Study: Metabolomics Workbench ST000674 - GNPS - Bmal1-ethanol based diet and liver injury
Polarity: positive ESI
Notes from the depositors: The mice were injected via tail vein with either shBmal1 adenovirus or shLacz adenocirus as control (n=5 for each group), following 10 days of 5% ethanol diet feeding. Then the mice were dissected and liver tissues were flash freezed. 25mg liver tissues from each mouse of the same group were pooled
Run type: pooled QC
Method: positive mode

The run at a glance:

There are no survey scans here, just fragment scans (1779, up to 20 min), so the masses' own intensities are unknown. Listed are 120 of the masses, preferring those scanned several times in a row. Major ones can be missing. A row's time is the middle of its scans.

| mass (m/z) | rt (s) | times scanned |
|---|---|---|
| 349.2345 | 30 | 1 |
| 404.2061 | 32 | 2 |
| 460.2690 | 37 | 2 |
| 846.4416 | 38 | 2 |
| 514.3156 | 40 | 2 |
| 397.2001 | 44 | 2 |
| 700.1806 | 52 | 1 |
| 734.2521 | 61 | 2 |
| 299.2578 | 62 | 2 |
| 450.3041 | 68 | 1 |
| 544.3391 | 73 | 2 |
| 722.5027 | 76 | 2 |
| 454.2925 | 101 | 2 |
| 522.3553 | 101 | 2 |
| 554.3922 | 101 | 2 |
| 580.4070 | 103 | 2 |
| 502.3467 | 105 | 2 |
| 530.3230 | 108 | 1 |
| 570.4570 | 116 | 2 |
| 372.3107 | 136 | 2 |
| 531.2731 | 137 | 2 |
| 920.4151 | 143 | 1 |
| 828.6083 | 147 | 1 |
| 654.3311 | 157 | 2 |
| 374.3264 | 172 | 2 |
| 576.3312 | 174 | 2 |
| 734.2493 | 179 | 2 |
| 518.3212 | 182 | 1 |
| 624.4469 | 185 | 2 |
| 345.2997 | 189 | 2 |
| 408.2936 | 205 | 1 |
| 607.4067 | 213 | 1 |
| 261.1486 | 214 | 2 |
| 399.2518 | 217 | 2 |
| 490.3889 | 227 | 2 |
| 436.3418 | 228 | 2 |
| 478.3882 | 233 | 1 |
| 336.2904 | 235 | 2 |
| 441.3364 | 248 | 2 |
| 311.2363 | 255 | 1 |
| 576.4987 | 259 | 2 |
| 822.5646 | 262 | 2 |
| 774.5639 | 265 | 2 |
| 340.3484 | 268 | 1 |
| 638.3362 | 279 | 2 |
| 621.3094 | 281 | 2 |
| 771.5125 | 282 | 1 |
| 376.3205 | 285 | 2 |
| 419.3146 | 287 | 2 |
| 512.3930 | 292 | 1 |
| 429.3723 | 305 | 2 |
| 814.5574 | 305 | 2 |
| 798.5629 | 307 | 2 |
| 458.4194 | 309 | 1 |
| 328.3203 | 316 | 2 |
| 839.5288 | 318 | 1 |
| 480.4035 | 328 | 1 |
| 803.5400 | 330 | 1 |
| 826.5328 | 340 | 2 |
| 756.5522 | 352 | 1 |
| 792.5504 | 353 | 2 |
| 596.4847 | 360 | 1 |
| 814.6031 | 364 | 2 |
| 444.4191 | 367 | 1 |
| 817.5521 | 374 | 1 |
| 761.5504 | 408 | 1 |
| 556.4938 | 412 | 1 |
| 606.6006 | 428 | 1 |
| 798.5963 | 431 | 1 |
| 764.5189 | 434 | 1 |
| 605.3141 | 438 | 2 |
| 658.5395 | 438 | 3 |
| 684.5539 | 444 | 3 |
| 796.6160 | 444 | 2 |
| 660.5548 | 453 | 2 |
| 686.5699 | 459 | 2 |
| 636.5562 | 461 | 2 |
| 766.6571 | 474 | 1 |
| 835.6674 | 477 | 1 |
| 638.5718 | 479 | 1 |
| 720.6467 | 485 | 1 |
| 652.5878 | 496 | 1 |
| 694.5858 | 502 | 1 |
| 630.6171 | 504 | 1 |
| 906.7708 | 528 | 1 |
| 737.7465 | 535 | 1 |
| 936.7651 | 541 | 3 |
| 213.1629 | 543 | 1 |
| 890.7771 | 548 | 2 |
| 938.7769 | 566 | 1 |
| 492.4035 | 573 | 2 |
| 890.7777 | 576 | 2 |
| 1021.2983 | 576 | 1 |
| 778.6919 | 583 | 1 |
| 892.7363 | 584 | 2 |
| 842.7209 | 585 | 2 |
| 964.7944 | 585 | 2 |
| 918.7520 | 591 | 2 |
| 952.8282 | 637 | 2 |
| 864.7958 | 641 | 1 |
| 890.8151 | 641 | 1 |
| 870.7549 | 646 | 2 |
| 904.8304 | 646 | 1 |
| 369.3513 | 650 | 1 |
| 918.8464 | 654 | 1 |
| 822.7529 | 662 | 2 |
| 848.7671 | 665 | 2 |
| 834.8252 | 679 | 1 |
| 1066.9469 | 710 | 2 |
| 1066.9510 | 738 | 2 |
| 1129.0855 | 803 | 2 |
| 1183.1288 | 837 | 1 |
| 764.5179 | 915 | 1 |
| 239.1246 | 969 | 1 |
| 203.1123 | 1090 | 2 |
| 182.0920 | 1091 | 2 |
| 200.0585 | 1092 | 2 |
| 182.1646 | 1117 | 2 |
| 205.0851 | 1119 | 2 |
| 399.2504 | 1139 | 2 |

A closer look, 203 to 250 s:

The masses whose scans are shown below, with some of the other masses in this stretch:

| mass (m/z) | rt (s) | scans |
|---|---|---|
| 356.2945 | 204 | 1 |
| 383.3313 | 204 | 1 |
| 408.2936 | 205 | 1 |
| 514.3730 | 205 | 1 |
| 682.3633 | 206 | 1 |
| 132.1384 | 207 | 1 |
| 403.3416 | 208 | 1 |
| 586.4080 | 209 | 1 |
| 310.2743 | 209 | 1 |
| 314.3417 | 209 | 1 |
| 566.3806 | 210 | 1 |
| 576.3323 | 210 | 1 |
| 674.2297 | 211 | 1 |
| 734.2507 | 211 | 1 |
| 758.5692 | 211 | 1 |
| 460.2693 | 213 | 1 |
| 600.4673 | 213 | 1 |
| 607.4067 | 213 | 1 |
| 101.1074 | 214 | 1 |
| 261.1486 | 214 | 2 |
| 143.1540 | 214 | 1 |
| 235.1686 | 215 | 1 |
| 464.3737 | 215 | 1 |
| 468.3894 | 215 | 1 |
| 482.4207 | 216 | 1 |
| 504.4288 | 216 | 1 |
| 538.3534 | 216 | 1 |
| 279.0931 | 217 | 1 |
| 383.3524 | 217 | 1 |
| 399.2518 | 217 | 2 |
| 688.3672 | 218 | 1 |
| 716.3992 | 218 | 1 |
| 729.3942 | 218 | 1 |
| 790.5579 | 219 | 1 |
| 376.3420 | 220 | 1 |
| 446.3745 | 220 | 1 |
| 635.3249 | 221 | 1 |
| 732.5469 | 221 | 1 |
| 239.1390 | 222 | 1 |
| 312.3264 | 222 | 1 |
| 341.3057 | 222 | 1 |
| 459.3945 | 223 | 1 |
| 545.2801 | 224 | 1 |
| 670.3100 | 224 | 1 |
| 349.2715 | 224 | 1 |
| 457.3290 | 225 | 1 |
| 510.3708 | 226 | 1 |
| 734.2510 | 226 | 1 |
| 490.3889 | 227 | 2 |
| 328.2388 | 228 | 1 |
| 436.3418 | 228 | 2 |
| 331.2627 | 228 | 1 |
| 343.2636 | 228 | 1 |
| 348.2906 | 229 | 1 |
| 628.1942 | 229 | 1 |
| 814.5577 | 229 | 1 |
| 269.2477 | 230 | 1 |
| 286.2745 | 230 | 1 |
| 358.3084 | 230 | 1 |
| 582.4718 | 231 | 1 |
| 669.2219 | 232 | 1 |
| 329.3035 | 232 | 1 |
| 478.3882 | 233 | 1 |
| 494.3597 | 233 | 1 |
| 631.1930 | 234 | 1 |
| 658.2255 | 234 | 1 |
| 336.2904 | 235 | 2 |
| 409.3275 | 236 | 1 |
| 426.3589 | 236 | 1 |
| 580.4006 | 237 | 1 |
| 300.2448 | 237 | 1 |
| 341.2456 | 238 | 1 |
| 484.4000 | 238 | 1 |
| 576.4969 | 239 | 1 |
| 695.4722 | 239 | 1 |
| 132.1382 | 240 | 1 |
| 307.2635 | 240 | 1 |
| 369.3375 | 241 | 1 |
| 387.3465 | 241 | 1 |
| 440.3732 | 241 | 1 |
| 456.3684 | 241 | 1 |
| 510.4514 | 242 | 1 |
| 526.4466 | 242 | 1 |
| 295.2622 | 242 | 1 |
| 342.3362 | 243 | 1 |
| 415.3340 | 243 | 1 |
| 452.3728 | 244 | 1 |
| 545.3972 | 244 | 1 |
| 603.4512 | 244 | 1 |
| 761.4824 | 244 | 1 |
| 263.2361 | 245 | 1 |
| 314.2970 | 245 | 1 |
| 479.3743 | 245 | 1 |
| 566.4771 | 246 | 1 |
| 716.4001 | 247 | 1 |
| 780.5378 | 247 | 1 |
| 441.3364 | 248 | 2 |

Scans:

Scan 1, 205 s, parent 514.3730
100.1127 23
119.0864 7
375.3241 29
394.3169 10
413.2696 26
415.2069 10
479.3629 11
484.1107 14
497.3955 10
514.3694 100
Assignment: By mass alone: 119.0864 C9H11+, 100.1127 C6H14N+.

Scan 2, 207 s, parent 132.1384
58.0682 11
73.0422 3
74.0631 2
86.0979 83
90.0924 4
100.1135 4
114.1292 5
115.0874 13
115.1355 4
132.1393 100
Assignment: Best ion formula, uncertain: C7H18NO+. This spectrum alone may not be enough to confirm it.

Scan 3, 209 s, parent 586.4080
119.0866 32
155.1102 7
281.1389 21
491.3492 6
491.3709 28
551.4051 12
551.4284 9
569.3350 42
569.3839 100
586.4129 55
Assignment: Neutral losses: NH3 to 569.3839. By mass alone: 119.0866 C9H11+.

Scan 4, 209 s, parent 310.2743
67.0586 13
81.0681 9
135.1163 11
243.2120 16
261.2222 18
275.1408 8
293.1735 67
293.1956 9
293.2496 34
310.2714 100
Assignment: Neutral losses: NH3 to 293.2496.

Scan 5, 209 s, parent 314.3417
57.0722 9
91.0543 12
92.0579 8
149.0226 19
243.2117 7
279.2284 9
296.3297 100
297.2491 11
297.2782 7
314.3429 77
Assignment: Best ion formula, uncertain: C20H44NO+.

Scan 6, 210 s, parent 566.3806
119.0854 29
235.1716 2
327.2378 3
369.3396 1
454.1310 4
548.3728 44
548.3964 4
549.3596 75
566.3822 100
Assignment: Formula candidates: C28H57NO8P+, score 0.88. The first would be C28H56NO8P as [M+H]+. If C28H57NO8P+: assigned product ions: 549.3596 C28H54O8P+, 548.3728 C28H55NO7P+, 119.0854 C9H11+. Neutral losses: H2O to 548.3728.

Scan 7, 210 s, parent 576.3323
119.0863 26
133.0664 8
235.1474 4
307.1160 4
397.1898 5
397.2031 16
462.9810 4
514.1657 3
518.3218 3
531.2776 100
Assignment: Neutral losses: C2H7N to 531.2776. By mass alone: 119.0863 C9H11+.

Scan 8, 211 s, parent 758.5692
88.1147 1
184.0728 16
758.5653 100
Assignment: C42H81NO8P+; most likely C42H80NO8P as [M+H]+. No structure assigned. A better scan would help confirm this.
Peaks: 758.5653 = C42H81NO8P+ (precursor) | 184.0728 = C5H15NO4P+

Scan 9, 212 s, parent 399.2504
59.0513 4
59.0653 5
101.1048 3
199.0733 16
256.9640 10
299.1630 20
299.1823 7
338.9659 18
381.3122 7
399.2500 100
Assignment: Tentatively Tri(butoxyethyl)phosphate, CCCCOCCOP(=O)(OCCOCCCC)OCCOCCCC (C18H39O7P, [M+H]+).

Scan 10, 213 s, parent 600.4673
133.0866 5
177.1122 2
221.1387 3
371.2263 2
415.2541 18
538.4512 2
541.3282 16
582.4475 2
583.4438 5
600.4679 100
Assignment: Tentatively Polidocanol, CCCCCCCCCCCCOCCOCCOCCOCCOCCOCCOCCOCCOCCO or a related isomer (C30H62O10, [M+NH4]+). A better scan would help confirm this.
Peaks: 600.4679 = C30H66NO10+ (precursor) | 583.4438 = C30H63O10+ (NH3 lost) | 415.2541 = C18H39O10+ (C12H27N lost) | 371.2263 = C16H35O9+ | 221.1387 = C10H21O5+ | 177.1122 = C8H17O4+ | 133.0866 = C6H13O3+

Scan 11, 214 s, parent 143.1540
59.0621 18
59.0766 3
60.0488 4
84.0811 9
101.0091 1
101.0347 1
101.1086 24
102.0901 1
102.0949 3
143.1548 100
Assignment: C8H19N2+; most likely C8H18N2 as [M+H]+. No structure assigned.
Chance of each structure for C8H18N2 [M+H]+: N,N'-di(propan-2-yl)ethene-1,2-diamine, CC(C)NC=CNC(C)C, p=0.06 | N,N'-di(propan-2-yl)ethanimidamide, CC(=NC(C)C)NC(C)C, p=0.06 | none of these, p=0.88
Peaks: 143.1548 = C8H19N2+ (precursor) | 101.1086 = C5H13N2+ (C3H6 lost) | 84.0811 = C5H10N+ (C3H9N lost)

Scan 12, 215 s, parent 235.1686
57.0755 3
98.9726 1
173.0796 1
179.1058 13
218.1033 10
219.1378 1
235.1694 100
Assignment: Ion formula C15H23O2+; adduct and structure open. A better scan would help confirm this.

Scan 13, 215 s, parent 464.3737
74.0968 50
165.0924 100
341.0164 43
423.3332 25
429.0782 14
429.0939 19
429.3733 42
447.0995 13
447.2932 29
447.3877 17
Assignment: Likely siloxane background ion. A better scan would help confirm this.

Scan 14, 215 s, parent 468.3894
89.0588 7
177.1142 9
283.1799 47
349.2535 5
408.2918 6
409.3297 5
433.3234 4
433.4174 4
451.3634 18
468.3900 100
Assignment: Best ion formula, uncertain: C24H54NO7+. A better scan would help confirm this.

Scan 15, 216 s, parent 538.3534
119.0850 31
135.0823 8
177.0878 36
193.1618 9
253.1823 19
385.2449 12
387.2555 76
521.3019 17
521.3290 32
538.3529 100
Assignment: Neutral losses: NH3 to 521.3290.

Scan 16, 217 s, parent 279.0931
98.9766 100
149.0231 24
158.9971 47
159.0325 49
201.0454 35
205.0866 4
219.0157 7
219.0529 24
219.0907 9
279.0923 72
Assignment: Ion formula C18H16OP+; adduct and structure open. Much of the strong signal is not assigned to this ion.

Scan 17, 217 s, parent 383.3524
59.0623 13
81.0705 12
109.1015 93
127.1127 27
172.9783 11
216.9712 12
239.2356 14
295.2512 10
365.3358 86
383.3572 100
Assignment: Ion formula C24H47O3+; adduct and structure open.

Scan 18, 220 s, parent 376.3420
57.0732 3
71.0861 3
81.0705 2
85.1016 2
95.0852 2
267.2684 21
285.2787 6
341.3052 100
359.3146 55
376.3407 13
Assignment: C21H46NO4+; most likely C21H42O4 as [M+NH4]+. No structure assigned.
Peaks: 376.3407 = C21H46NO4+ (precursor) | 359.3146 = C21H43O4+ (NH3 lost) | 341.3052 = C21H41O3+ (H2O + NH3 lost) | 285.2787 = C18H37O2+ (C3H9NO2 lost) | 267.2684 = C18H35O+

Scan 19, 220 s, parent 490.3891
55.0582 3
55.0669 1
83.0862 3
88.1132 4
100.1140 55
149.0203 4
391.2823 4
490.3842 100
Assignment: By mass alone: 88.1132 C5H14N+, 83.0862 C6H11+.

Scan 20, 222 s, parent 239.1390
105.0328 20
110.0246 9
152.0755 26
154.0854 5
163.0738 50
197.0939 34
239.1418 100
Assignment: Neutral losses: C3H6 to 197.0939. By mass alone: 110.0246 C5H4NO2+.

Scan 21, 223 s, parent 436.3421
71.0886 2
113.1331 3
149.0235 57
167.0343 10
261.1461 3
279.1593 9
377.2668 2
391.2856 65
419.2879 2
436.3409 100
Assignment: C26H46NO4+; most likely C26H42O4 as [M+NH4]+. No structure assigned. Class: Benzene and substituted derivatives.
Peaks: 436.3409 = C26H46NO4+ (precursor) | 391.2856 = C24H39O4+ (C2H7N lost) | 279.1593 = C16H23O4+ (C10H23N lost) | 167.0343 = C8H7O4+ | 149.0235 = C8H5O3+ | 113.1331 = C8H17+

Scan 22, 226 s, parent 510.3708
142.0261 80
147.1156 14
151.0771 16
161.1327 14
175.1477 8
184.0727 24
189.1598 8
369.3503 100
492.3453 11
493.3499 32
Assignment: By mass alone: 161.1327 C12H17+.

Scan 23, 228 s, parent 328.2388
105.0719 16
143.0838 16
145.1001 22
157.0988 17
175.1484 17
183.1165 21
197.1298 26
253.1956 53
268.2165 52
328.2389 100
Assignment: No confident match or formula.

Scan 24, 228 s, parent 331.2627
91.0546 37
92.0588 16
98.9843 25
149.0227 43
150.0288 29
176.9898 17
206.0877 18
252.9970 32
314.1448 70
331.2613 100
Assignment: Best ion formula, uncertain: C22H35O2+. This ion alone may not settle the call.

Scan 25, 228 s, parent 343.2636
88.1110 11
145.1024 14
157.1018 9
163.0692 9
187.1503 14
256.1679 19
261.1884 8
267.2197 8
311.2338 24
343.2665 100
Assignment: Best ion formula, uncertain: C23H35O2+. This spectrum alone may not be enough to confirm it.

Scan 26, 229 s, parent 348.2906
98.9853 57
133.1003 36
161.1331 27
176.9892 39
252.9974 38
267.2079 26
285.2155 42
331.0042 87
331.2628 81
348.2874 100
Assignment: By mass alone: 161.1331 C12H17+.

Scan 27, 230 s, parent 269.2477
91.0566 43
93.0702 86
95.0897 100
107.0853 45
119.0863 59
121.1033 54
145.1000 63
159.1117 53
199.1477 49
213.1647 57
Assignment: Best ion formula, uncertain: C17H33O2+. A better scan would help confirm this.

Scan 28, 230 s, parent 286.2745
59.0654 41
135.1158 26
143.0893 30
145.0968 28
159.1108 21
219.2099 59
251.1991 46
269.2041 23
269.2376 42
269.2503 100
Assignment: Neutral losses: NH3 to 269.2503.

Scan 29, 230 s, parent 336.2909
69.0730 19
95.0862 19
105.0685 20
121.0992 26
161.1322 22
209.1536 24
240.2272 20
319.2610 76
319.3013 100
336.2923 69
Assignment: Best ion formula, uncertain: C21H38NO2+. A better scan would help confirm this.

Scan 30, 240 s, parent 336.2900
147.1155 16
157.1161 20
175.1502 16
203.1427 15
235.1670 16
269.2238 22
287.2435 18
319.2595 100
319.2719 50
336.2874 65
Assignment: Best ion formula, uncertain: C21H38NO2+.

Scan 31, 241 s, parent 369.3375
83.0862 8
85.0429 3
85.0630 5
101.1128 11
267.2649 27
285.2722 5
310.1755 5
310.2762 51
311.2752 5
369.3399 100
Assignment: Best ion formula, uncertain: C23H45O3+. This ion alone may not settle the call.

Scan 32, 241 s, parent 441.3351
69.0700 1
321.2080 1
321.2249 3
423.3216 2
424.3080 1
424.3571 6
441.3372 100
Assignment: Best ion formula, uncertain: C29H45O3+.

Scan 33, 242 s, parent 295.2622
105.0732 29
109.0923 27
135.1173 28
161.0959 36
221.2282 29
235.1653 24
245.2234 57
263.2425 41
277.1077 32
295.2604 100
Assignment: By mass alone: 135.1173 C10H15+.

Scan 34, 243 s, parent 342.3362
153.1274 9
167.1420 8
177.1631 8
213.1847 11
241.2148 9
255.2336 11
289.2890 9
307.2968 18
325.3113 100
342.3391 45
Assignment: Ion formula C21H44NO2+; adduct and structure open.
Chance of each structure for C21H40O2 [M+NH4]+: 10-[(1R,2S)-2-octylcyclopropyl]decanoic acid, CCCCCCCCC1CC1CCCCCCCCCC(=O)O, p=0.10 | none of these, p=0.90
Peaks: 342.3391 = C21H44NO2+ (precursor) | 325.3113 = C21H41O2+ (NH3 lost) | 289.2890 = C21H37+ (2 H2O + NH3 lost) | 255.2336 = C16H31O2+ (C5H13N lost) | 213.1847 = C13H25O2+ (C8H19N lost) | 177.1631 = C13H21+ | 153.1274 = C10H17O+

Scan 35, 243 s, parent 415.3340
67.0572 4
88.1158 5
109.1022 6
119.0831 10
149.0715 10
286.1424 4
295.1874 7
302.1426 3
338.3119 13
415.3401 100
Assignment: By mass alone: 109.1022 C8H13+.

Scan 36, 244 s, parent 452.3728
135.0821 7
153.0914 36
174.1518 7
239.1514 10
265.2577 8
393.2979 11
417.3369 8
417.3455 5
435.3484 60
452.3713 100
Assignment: Ion formula C27H50NO4+; adduct and structure open.
Peaks: 452.3713 = C27H50NO4+ (precursor) | 435.3484 = C27H47O4+ (NH3 lost) | 417.3369 = C27H45O3+ (H2O + NH3 lost) | 239.1514 = C13H21NO3+• | 153.0914 = C9H13O2+

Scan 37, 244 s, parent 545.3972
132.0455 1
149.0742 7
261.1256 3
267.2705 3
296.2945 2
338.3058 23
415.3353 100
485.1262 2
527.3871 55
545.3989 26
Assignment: C29H57N2O5S+; most likely C29H56N2O5S as [M+H]+. No structure assigned.
Chance of each structure for C29H56N2O5S [M+H]+: CCCCCCCCCCCCCCCCCC(=O)SCCNC(=O)CCNC(=O)C(O)C(C)(C)CO (in silico), p=0.17 | none of these, p=0.83
Peaks: 545.3989 = C29H57N2O5S+ (precursor) | 527.3871 = C29H55N2O4S+ (H2O lost) | 338.3058 = C21H40NO2+ | 149.0742 = C5H13N2OS+

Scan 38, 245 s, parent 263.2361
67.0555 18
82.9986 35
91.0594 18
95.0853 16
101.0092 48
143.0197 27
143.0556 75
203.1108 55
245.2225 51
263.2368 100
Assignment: Best ion formula, uncertain: C18H31O+. May be an in-source fragment. Much of the strong signal is not assigned to this ion.

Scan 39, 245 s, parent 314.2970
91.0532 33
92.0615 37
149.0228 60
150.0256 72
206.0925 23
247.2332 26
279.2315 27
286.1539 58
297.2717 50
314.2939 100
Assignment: Neutral losses: NH3 to 297.2717.

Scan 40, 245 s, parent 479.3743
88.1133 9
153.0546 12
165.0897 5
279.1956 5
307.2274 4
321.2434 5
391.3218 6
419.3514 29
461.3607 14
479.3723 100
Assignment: C29H51O5+; most likely C29H50O5 as [M+H]+. No structure assigned.
Peaks: 479.3723 = C29H51O5+ (precursor) | 461.3607 = C29H49O4+ (H2O lost) | 419.3514 = C27H47O3+ (C2H4O2 lost) | 391.3218 = C25H43O3+ (C4H8O2 lost) | 321.2434 = C20H33O3+ (C9H18O2 lost) | 307.2274 = C19H31O3+ (C10H20O2 lost) | 279.1956 = C17H27O3+ | 153.0546 = C8H9O3+

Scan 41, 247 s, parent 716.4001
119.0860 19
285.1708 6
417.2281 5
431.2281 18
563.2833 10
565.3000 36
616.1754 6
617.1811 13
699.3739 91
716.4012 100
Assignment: Formula candidates: C39H58NO11+, score 0.56. The first would be C39H54O11 as [M+NH4]+. If C39H58NO11+: fragments: 699.3739 C39H55O11+, 565.3000 C30H45O10+, 563.2833 C30H43O10+, 431.2281 C21H35O9+, 417.2281 C24H33O6+, 285.1708 C15H25O5+, 119.0860 C9H11+. Neutral losses: NH3 to 699.3739.

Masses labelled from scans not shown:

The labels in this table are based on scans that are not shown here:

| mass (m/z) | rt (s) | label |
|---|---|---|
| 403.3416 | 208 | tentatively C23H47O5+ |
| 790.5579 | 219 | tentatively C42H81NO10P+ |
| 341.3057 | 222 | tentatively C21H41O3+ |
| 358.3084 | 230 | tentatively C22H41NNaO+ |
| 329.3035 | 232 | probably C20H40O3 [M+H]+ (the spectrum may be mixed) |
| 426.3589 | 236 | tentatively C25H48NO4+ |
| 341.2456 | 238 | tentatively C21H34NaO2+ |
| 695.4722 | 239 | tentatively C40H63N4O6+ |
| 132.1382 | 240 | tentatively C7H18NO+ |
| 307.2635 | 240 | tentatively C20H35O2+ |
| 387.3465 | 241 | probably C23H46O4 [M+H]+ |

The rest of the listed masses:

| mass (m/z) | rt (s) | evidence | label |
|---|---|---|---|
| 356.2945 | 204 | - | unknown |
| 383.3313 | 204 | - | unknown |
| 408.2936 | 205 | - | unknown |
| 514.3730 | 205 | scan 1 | unknown |
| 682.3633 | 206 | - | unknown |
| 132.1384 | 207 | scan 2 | tentatively C7H18NO+ |
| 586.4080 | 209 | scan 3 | unknown |
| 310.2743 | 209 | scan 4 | unknown |
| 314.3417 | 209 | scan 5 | tentatively C20H44NO+ |
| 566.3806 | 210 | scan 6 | unknown |
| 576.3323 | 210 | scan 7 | unknown |
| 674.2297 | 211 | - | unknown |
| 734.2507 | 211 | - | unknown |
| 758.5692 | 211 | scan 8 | probably C42H80NO8P [M+H]+ |
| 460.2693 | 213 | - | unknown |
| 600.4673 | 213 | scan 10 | tentatively Polidocanol or an isomer, C30H62O10 [M+NH4]+, usually a lab contaminant |
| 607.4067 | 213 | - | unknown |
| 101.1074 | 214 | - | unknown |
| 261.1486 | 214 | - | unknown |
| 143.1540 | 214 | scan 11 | probably C8H18N2 [M+H]+ |
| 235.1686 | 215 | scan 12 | probably C15H23O2+ |
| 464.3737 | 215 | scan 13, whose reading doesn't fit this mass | unknown |
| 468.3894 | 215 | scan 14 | tentatively C24H54NO7+ |
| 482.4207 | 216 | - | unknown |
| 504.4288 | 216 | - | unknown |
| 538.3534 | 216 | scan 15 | unknown |
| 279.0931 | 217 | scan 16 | probably C18H16OP+ (the spectrum may be mixed) |
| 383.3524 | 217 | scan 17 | probably C24H47O3+ |
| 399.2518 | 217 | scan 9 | tentatively Tri(butoxyethyl)phosphate, C18H39O7P [M+H]+, usually a lab contaminant |
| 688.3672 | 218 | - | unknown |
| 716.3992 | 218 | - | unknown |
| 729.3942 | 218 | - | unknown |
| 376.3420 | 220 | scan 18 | probably C21H42O4 [M+NH4]+ |
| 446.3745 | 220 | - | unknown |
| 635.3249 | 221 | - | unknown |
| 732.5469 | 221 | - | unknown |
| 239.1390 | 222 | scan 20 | unknown |
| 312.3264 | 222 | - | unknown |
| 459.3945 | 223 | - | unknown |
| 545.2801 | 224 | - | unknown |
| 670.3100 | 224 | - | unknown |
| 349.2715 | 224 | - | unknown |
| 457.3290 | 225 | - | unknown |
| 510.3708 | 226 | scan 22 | unknown |
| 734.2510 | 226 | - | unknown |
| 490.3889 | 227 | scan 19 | unknown |
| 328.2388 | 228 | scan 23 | unknown |
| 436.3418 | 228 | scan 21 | probably C26H42O4 [M+NH4]+ |
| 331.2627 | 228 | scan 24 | tentatively C22H35O2+ |
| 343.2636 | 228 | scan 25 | tentatively C23H35O2+ |
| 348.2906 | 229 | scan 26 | unknown |
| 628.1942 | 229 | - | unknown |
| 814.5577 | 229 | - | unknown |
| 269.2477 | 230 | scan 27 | tentatively C17H33O2+ |
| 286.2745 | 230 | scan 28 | unknown |
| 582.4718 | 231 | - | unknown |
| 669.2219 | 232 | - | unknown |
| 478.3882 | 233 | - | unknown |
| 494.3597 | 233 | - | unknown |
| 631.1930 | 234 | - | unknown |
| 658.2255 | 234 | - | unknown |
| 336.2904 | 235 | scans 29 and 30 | tentatively C21H38NO2+ |
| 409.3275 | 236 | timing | probably [M+Na]+ of the molecule that gives 387.3465 (C23H46O4) |
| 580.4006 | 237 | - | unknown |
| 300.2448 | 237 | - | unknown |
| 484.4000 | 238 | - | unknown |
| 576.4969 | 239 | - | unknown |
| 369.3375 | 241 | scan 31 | tentatively C23H45O3+ |
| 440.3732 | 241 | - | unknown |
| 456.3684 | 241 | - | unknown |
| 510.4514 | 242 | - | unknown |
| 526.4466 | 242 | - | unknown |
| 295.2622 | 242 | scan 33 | unknown |
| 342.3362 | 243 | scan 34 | C21H44NO2+ |
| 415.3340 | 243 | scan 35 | unknown |
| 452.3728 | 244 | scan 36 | C27H50NO4+ |
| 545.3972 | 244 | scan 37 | probably C29H56N2O5S [M+H]+ |
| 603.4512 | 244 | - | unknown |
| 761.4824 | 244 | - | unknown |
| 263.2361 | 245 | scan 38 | tentatively C18H31O+ (the spectrum may be mixed) |
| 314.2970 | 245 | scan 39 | unknown |
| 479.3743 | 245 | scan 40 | probably C29H50O5 [M+H]+ |
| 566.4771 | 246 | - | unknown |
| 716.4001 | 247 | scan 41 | unknown |
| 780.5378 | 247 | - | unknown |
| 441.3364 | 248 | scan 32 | tentatively C29H45O3+ |

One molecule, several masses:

- At 241 s, 2 masses probably come from one molecule, C23H46O4: 387.3465 [M+H]+ and 409.3275 [M+Na]+.